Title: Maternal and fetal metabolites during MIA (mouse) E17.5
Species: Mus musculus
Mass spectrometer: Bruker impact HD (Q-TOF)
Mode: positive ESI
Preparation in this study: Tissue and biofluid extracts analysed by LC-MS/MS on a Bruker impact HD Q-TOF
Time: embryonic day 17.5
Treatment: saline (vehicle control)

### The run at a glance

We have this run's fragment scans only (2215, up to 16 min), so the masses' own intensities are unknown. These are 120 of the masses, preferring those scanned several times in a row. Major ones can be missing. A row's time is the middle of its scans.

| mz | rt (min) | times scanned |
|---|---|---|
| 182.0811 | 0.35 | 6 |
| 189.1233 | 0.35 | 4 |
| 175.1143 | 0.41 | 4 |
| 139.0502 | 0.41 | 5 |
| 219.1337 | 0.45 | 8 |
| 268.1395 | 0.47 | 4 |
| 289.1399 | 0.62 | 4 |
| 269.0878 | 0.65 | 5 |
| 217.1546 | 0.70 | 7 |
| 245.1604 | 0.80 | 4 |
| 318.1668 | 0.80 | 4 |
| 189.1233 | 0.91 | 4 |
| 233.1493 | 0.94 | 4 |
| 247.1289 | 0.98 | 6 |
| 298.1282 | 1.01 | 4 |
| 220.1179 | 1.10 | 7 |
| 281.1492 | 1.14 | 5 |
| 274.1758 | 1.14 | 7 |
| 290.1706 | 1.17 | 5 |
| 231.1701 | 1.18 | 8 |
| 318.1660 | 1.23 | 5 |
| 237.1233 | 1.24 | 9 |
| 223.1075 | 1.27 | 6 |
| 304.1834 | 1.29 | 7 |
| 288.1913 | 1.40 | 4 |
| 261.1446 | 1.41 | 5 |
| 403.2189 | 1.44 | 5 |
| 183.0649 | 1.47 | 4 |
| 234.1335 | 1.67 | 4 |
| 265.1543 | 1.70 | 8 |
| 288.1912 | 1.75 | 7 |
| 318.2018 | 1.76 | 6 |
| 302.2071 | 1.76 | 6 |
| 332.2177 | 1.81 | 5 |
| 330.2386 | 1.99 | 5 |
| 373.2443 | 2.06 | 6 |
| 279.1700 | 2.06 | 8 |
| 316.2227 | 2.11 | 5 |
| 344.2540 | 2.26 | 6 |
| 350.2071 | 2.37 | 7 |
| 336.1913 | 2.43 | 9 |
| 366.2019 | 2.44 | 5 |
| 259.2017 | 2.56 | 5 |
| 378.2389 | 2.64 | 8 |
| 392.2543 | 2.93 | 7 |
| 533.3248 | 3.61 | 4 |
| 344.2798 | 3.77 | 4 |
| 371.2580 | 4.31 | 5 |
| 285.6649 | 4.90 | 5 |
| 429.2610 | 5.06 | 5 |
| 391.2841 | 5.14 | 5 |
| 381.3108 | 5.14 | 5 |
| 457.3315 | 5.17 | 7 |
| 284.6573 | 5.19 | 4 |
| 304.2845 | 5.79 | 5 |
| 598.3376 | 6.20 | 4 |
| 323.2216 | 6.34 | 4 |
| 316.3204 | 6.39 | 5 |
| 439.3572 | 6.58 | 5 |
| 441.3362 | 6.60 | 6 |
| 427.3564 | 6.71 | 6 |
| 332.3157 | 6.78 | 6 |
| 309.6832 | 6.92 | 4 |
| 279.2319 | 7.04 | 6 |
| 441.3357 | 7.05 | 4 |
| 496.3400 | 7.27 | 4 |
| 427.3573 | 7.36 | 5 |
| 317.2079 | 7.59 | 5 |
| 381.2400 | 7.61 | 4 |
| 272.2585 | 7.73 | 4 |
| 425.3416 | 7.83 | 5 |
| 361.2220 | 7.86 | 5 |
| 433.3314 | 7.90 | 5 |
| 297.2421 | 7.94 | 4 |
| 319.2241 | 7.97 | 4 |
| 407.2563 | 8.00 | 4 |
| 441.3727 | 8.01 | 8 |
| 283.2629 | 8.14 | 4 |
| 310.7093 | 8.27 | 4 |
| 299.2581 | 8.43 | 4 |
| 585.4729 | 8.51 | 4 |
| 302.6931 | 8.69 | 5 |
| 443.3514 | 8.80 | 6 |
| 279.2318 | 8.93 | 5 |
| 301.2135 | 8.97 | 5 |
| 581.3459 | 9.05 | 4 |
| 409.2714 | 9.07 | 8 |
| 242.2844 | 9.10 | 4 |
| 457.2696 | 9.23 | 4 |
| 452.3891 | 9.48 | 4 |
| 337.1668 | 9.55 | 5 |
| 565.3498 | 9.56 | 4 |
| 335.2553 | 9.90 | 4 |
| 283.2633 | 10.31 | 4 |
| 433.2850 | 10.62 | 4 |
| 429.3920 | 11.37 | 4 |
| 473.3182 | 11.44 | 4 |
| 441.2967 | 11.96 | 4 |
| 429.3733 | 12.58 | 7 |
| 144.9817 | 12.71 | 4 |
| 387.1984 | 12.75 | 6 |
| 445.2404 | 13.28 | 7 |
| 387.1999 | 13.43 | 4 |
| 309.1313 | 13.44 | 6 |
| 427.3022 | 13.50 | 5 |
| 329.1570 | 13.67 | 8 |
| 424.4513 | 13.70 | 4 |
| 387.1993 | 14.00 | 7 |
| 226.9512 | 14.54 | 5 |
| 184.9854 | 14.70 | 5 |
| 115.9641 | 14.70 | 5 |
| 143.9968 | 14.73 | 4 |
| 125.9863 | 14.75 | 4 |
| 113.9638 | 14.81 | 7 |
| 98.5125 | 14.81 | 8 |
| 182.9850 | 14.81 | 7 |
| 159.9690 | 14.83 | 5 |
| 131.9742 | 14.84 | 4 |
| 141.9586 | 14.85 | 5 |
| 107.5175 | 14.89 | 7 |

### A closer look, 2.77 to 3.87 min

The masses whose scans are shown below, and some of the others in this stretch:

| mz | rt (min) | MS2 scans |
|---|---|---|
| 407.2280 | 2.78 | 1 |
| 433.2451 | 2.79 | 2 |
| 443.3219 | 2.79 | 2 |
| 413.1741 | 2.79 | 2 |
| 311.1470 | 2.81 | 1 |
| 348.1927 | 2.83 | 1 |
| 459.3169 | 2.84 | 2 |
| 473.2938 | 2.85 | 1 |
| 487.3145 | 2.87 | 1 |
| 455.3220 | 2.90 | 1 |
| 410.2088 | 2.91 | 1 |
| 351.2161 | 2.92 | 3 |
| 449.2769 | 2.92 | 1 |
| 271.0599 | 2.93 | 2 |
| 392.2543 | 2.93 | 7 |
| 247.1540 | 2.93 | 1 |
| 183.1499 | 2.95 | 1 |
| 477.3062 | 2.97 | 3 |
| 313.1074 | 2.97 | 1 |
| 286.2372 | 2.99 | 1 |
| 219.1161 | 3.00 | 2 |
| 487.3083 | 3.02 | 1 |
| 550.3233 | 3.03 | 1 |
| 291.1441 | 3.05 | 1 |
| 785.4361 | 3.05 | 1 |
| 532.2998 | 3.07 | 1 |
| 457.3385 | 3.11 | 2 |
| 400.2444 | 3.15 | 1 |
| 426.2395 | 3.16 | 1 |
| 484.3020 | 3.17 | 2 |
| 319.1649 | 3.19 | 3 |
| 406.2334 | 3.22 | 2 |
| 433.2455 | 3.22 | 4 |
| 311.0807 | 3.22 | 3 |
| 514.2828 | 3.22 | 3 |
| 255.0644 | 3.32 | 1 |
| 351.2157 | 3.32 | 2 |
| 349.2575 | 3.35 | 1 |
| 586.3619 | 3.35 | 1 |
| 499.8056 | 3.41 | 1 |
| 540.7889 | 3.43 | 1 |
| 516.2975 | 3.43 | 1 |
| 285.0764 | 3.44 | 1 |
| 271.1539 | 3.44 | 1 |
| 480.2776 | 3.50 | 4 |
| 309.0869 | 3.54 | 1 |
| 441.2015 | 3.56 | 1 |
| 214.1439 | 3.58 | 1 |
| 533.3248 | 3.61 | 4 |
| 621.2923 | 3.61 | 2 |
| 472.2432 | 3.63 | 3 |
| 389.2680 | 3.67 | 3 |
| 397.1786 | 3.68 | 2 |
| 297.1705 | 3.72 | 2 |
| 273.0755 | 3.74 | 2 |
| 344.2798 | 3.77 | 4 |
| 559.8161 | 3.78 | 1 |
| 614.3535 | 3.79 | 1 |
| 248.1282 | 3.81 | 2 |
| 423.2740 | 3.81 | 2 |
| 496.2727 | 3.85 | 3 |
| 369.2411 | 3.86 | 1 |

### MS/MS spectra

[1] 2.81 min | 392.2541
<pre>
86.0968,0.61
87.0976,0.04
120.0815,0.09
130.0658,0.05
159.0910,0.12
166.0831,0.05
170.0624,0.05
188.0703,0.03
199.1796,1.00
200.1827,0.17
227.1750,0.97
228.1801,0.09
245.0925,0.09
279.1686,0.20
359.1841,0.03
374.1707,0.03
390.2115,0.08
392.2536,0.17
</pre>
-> Likely formula C21H33N3O4 ([M+H]+, ion C21H34N3O4+). This scan alone may not settle the call.
Peak formulas, by exact mass:
- 392.2536 C21H34N3O4+ precursor
- 227.1750 C12H23N2O2+
- 199.1796 C11H23N2O+
- 166.0831 C4H12N3O4+
- 159.0910 C10H11N2+
- 130.0658 C9H8N+
- 120.0815 C8H10N+
- 86.0968 C5H12N+
Chance of each structure for C21H33N3O4 [M+H]+:
- Leu-Leu-Phe, CC(C)CC(N)C(=O)NC(CC(C)C)C(=O)NC(Cc1ccccc1)C(=O)O (0.13)
- Ile-Leu-Phe, CCC(C)C(N)C(=O)NC(CC(C)C)C(=O)NC(Cc1ccccc1)C(=O)O (0.05)
- Ile-Ile-Phe, CCC(C)C(N)C(=O)NC(C(=O)NC(Cc1ccccc1)C(=O)O)C(C)CC (0.03)
- Leu-Ile-Phe, CCC(C)C(NC(=O)C(N)CC(C)C)C(=O)NC(Cc1ccccc1)C(=O)O (0.03)
- other (0.76)

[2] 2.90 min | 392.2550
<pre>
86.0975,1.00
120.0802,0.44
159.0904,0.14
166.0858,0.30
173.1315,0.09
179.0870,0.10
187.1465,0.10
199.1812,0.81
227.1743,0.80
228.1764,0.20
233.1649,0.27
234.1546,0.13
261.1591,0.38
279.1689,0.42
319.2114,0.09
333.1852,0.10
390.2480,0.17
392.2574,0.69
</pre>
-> Low-mass fragments fit 120.0802 C8H10N+. Formula: undetermined. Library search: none.

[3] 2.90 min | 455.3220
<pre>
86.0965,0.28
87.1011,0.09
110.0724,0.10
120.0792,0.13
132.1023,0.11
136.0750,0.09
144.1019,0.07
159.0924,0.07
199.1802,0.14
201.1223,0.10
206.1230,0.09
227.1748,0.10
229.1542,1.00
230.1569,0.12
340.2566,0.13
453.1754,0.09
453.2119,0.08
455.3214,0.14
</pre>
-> Ion formula probably C23H43N4O5+.
Peak formulas, by exact mass:
- 455.3214 C23H43N4O5+ precursor
- 229.1542 C11H21N2O3+
- 227.1748 C12H23N2O2+
- 201.1223 C9H17N2O3+
- 199.1802 C11H23N2O+
- 159.0924 C10H11N2+
- 144.1019 C7H14NO2+
- 136.0750 C8H10NO+
- 132.1023 C6H14NO2+
- 86.0965 C5H12N+
Chance of each structure for C23H42N4O5 [M+H]+:
- Ile-Ile-Ile-Pro, CCC(C)C(N)C(=O)NC(C(=O)NC(C(=O)N1CCCC1C(=O)O)C(C)CC)C(C)CC (0.14)
- CC(C)CC(N)C(=O)NC(CC(C)C)C(=O)N1CCCC1C(=O)NC(CC(C)C)C(=O)O (0.06)
- other (0.80)

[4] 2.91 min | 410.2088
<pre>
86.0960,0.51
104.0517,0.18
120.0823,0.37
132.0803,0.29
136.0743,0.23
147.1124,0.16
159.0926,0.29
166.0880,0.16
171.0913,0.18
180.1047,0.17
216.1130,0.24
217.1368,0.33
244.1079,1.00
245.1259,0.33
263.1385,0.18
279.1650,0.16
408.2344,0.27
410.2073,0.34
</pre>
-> Low-mass fragments fit 171.0913 C11H11N2+, 147.1124 C6H15N2O2+, 132.0803 C9H10N+, 86.0960 C5H12N+. Formula: undetermined. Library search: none.

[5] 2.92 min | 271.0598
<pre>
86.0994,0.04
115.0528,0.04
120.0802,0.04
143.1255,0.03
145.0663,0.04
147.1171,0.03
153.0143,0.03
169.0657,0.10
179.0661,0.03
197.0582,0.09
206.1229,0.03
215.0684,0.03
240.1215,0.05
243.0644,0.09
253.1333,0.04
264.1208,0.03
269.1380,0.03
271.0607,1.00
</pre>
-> Neutral losses: CO to 243.0644. Low-mass fragments fit 120.0802 C8H10N+. Formula: undetermined. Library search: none.

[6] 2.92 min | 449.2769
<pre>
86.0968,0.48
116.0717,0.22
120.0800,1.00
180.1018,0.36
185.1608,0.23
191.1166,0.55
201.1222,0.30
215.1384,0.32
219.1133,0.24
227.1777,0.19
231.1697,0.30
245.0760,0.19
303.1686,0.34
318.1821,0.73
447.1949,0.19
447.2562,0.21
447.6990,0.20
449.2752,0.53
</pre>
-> Low-mass fragments fit 120.0800 C8H10N+, 86.0968 C5H12N+. Formula: undetermined. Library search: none.

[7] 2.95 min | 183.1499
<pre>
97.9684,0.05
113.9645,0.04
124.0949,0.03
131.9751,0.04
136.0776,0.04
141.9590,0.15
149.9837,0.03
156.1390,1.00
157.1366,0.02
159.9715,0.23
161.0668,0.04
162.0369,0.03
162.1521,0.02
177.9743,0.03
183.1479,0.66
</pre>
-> Likely formula C10H18N2O ([M+H]+, ion C10H19N2O+).
Peak formulas, by exact mass:
- 183.1479 C10H19N2O+ precursor
- 156.1390 C9H18NO+

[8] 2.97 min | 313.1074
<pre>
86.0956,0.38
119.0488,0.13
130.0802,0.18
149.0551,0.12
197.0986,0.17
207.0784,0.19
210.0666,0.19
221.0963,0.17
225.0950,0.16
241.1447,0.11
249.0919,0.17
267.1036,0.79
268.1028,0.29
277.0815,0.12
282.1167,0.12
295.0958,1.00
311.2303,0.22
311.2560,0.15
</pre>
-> Neutral losses: H2O to 295.0958, CH2O2 + H2O to 249.0919. Formula: undetermined. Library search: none.

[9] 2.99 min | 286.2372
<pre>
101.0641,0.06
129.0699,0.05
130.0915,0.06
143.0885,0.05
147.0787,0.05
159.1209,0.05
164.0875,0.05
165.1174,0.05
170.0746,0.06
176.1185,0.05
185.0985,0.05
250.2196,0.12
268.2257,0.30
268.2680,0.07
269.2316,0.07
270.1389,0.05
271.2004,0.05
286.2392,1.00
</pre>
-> Neutral losses: H2O to 268.2257. Formula: undetermined. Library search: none.

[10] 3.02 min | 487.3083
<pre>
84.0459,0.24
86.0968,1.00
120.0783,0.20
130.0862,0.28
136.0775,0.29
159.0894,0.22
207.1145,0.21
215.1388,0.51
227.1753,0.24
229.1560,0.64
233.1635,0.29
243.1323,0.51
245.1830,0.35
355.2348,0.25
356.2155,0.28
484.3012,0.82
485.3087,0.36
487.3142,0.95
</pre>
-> Low-mass fragments fit 130.0862 C6H12NO2+, 86.0968 C5H12N+. Formula: undetermined. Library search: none.

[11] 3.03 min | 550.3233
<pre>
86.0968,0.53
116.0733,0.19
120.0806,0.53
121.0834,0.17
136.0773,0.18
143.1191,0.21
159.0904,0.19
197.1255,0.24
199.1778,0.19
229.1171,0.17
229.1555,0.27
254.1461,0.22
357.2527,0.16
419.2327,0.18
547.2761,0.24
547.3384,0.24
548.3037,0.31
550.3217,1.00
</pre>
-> Low-mass fragments fit 120.0806 C8H10N+, 86.0968 C5H12N+. Formula: undetermined. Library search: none.

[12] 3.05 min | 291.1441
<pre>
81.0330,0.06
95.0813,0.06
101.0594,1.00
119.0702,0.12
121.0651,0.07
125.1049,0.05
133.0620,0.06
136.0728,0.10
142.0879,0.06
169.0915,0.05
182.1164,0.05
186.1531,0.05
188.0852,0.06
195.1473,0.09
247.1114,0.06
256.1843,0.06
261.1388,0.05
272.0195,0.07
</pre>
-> Low-mass fragments fit 119.0702 C5H11O3+, 101.0594 C5H9O2+. Candidate ion formulas, none certain: C13H23O7+ 0.27. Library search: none.

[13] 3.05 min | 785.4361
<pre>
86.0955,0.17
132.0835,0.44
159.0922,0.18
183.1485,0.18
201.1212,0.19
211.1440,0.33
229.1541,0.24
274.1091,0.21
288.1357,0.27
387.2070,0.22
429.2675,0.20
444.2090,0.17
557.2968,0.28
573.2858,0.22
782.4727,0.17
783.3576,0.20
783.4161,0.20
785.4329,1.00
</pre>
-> Low-mass fragments fit 159.0922 C10H11N2+. Formula: undetermined. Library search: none.

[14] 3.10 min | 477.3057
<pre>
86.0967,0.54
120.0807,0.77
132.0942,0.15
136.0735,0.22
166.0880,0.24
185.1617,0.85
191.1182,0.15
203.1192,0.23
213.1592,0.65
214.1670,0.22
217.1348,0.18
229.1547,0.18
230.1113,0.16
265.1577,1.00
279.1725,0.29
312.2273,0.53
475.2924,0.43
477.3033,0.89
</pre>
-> Low-mass fragments fit 120.0807 C8H10N+, 86.0967 C5H12N+. Formula: undetermined. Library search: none.

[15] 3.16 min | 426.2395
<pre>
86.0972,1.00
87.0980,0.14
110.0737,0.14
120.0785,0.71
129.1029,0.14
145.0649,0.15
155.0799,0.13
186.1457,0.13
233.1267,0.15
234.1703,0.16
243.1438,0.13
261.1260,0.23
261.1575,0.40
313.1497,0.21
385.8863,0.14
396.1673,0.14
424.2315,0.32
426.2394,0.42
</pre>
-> Ion formula probably C24H32N3O4+.

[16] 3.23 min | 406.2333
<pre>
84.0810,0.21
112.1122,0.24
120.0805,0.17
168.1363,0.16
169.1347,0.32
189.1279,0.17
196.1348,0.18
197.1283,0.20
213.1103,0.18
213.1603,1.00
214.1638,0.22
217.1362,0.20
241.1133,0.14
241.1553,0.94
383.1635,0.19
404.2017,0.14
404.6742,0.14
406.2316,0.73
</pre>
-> Likely formula C21H31N3O5 ([M+H]+, ion C21H32N3O5+).
Peak formulas, by exact mass:
- 406.2316 C21H32N3O5+ precursor
- 241.1553 C12H21N2O3+
- 213.1603 C11H21N2O2+
- 213.1103 C9H15N3O3+•
- 197.1283 C10H17N2O2+
- 189.1279 C13H17O+
- 120.0805 C8H10N+
- 112.1122 C7H14N+
- 84.0810 C5H10N+

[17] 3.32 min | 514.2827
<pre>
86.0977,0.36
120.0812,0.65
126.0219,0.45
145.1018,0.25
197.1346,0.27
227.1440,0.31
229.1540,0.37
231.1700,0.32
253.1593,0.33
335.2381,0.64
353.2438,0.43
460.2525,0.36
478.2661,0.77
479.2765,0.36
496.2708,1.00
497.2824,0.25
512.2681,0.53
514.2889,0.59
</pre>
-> Neutral losses: H2O to 496.2708, 3 H2O to 460.2525. Low-mass fragments fit 120.0812 C8H10N+. Formula: undetermined. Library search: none.

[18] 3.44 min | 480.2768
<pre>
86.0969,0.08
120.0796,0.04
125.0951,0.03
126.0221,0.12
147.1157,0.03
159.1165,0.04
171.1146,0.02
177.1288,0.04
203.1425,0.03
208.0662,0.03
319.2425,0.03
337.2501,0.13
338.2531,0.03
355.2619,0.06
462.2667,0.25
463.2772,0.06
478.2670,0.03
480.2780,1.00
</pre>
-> Composition C26H42NO5S+; not identified further.
Peak formulas, by exact mass:
- 480.2780 C26H42NO5S+ precursor
- 462.2667 C26H40NO4S+
- 355.2619 C24H35O2+
- 319.2425 C24H31+
- 203.1425 C14H19O+
- 159.1165 C12H15+
- 126.0221 C2H8NO3S+
- 125.0951 C8H13O+
- 86.0969 C5H12N+

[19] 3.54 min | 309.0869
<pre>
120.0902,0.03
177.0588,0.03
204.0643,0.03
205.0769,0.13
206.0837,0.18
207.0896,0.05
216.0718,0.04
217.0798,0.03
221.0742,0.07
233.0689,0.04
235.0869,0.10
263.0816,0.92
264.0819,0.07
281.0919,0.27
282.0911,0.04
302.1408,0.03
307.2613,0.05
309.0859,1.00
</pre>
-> Likely formula C17H12N2O4 ([M+H]+, ion C17H13N2O4+).
Peak formulas, by exact mass:
- 309.0859 C17H13N2O4+ precursor
- 281.0919 C16H13N2O3+
- 263.0816 C16H11N2O2+
- 235.0869 C15H11N2O+
- 206.0837 C14H10N2+•
- 205.0769 C14H9N2+
Chance of each structure for C17H12N2O4 [M+H]+:
- Flazin, O=C(O)c1cc2c([nH]c3ccccc32)c(-c2ccc(CO)o2)n1 (0.62)
- other (0.38)

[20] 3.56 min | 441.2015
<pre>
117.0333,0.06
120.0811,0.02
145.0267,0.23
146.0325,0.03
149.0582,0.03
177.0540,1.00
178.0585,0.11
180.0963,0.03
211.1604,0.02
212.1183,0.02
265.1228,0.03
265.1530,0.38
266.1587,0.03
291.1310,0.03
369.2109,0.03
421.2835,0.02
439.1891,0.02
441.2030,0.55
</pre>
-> Diferuloyl putrescine, COc1cc(C=CC(=O)NCCCCNC(=O)C=Cc2ccc(O)c(OC)c2)ccc1O; C24H28N2O6, [M+H]+. No standard was run. Class: Cinnamic acids and derivatives.
Peak formulas, by exact mass:
- 441.2030 C24H29N2O6+ precursor
- 177.0540 C10H9O3+ feruloyl acylium
- 117.0333 C8H5O+
Chance of each structure for C24H28N2O6 [M+H]+:
- Diferuloyl putrescine, COc1cc(C=CC(=O)NCCCCNC(=O)C=Cc2ccc(O)c(OC)c2)ccc1O (0.91)
- other (0.09)

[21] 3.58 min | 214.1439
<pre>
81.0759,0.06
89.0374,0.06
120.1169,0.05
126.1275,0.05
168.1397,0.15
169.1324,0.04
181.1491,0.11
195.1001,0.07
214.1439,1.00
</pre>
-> Ion formula probably C11H20NO3+.

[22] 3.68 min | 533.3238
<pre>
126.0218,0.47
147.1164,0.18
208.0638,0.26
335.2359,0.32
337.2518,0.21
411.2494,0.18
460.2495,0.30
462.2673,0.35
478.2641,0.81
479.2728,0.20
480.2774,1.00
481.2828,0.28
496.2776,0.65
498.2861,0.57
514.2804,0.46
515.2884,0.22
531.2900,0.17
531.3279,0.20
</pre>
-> Ion formula probably C26H49N2O7S+. This ion alone may not settle the call.
Peak formulas, by exact mass:
- 498.2861 C26H44NO6S+
- 480.2774 C26H42NO5S+
- 462.2673 C26H40NO4S+
- 460.2495 C23H40O7S+•
- 411.2494 C21H35N2O6+
- 208.0638 C7H14NO4S+
- 147.1164 C11H15+
- 126.0218 C2H8NO3S+

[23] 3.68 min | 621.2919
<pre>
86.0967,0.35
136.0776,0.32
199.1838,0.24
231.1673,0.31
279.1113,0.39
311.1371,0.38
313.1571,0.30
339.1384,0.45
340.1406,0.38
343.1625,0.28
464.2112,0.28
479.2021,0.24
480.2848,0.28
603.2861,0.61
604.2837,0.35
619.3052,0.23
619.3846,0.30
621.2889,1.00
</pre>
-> Composition C33H41N4O8+; not identified further. This scan alone may not settle the call.

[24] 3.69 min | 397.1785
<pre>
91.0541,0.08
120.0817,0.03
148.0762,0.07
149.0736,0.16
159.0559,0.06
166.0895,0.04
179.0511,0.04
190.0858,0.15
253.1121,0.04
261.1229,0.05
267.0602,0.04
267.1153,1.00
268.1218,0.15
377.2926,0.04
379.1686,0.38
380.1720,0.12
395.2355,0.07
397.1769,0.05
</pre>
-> Likely formula C19H28N2O5S ([M+H]+, ion C19H29N2O5S+).
Peak formulas, by exact mass:
- 397.1769 C19H29N2O5S+ precursor
- 379.1686 C19H27N2O4S+
- 268.1218 C10H22NO5S+
- 267.1153 C13H19N2O2S+
- 261.1229 C14H17N2O3+
- 190.0858 C11H12NO2+
- 159.0559 C9H7N2O+
- 149.0736 C5H13N2OS+
- 148.0762 C9H10NO+
- 91.0541 C7H7+
Chance of each structure for C19H28N2O5S [M+H]+:
- CC(C)(CO)C(O)C(=O)NCCC(=O)NCCSC(=O)Cc1ccccc1 (in silico) (0.22)
- other (0.78)

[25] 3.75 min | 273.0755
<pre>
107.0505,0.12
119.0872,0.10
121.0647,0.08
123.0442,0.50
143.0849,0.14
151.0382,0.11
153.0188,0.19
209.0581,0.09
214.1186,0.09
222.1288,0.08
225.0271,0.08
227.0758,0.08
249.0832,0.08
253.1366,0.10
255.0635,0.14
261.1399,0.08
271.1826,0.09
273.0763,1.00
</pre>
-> Composition C15H13O5+; not identified further.

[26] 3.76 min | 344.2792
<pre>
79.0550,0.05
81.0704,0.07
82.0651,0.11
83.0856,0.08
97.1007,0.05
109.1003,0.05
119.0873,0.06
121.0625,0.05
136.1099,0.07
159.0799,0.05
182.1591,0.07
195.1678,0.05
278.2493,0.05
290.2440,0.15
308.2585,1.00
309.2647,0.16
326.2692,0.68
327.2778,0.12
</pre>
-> Composition C19H38NO4+; not identified further.
Peak formulas, by exact mass:
- 326.2692 C19H36NO3+
- 308.2585 C19H34NO2+
- 159.0799 C11H11O+
- 109.1003 C8H13+
- 97.1007 C7H13+
- 83.0856 C6H11+
- 82.0651 C5H8N+
- 81.0704 C6H9+
- 79.0550 C6H7+

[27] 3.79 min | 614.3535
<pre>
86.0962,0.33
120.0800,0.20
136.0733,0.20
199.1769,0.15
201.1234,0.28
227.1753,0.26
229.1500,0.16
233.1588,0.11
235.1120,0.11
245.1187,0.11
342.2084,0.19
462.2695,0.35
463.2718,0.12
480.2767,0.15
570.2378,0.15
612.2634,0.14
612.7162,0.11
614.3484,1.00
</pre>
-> Low-mass fragments fit 120.0800 C8H10N+, 86.0962 C5H12N+. Formula: undetermined. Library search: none.

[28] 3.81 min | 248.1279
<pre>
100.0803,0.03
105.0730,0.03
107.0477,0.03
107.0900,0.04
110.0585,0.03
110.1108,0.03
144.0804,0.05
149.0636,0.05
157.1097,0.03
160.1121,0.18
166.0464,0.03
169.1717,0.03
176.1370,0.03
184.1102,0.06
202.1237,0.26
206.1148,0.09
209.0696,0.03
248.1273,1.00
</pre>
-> Likely formula C14H17NO3 ([M+H]+, ion C14H18NO3+).

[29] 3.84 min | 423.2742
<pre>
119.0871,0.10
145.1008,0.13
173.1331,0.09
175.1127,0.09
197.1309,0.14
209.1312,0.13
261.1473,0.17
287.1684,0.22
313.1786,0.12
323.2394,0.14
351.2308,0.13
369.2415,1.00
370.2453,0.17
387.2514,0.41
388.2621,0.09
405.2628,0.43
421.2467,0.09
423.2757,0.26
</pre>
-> Likely formula C24H38O6 ([M+H]+, ion C24H39O6+).
Peak formulas, by exact mass:
- 423.2757 C24H39O6+ precursor
- 405.2628 C24H37O5+
- 387.2514 C24H35O4+
- 369.2415 C24H33O3+
- 351.2308 C24H31O2+
- 261.1473 C16H21O3+
- 173.1331 C13H17+
- 145.1008 C11H13+
Chance of each structure for C24H38O6 [M+H]+:
- CC(CCC(=O)O)C1CCC2C3C(O)CC4CC(O)CCC4(C)C3C(=O)C(O)C12C (0.26)
- CC(CCC(=O)O)C1CCC2C3C(O)CC4CC(O)CCC4(C)C3CC(=O)OC12C (0.05)
- other (0.69)

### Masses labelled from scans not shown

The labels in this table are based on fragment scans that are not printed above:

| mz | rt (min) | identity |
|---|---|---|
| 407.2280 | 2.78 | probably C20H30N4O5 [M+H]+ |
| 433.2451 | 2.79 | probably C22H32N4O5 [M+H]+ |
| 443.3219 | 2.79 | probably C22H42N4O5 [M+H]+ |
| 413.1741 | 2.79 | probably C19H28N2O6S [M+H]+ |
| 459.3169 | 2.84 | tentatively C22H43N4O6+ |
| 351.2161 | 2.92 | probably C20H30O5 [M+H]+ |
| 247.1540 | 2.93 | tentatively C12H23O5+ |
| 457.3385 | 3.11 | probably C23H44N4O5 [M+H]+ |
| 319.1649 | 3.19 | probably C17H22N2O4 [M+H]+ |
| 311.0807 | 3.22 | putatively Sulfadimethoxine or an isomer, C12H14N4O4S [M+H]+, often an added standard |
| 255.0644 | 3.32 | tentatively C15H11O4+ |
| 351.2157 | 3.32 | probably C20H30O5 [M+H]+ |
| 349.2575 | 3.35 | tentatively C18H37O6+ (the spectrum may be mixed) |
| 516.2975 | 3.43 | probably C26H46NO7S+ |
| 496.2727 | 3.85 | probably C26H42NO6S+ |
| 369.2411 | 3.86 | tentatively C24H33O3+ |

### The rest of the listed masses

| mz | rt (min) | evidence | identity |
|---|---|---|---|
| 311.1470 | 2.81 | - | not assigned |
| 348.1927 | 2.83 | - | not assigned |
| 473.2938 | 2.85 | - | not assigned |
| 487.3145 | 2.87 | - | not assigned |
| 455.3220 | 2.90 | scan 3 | tentatively C23H43N4O5+ |
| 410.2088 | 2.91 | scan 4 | not assigned |
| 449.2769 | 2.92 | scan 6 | not assigned |
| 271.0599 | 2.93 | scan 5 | not assigned |
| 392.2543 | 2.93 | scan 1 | probably C21H33N3O4 [M+H]+ |
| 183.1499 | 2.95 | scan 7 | probably C10H18N2O [M+H]+ |
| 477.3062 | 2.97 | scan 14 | not assigned |
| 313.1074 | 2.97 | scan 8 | not assigned |
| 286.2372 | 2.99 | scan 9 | not assigned |
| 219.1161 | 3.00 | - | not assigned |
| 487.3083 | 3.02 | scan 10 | not assigned |
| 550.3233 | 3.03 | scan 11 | not assigned |
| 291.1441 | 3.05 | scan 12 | not assigned |
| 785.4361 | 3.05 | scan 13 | not assigned |
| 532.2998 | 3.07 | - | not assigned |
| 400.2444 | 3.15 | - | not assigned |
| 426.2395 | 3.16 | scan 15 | tentatively C24H32N3O4+ |
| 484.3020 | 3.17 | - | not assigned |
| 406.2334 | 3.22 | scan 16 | probably C21H31N3O5 [M+H]+ |
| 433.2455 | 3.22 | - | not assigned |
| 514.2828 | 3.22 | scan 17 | not assigned |
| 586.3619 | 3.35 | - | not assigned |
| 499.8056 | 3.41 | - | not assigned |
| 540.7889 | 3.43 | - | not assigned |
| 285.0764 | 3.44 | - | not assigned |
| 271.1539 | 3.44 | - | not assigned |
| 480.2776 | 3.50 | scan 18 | C26H42NO5S+ |
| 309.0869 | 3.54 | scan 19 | probably C17H12N2O4 [M+H]+ |
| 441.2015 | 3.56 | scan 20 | Diferuloyl putrescine, C24H28N2O6 [M+H]+ |
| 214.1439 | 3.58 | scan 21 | tentatively C11H20NO3+ |
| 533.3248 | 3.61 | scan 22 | tentatively C26H49N2O7S+ |
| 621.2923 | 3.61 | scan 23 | probably C33H41N4O8+ |
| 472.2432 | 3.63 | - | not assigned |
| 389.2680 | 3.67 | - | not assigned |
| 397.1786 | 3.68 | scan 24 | probably C19H28N2O5S [M+H]+ |
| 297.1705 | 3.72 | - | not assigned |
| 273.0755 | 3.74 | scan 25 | probably C15H13O5+ |
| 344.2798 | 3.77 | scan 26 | C19H38NO4+ |
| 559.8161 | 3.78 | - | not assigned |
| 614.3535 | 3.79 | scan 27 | not assigned |
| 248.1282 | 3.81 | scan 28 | probably C14H17NO3 [M+H]+ |
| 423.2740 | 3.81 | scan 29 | probably C24H38O6 [M+H]+ |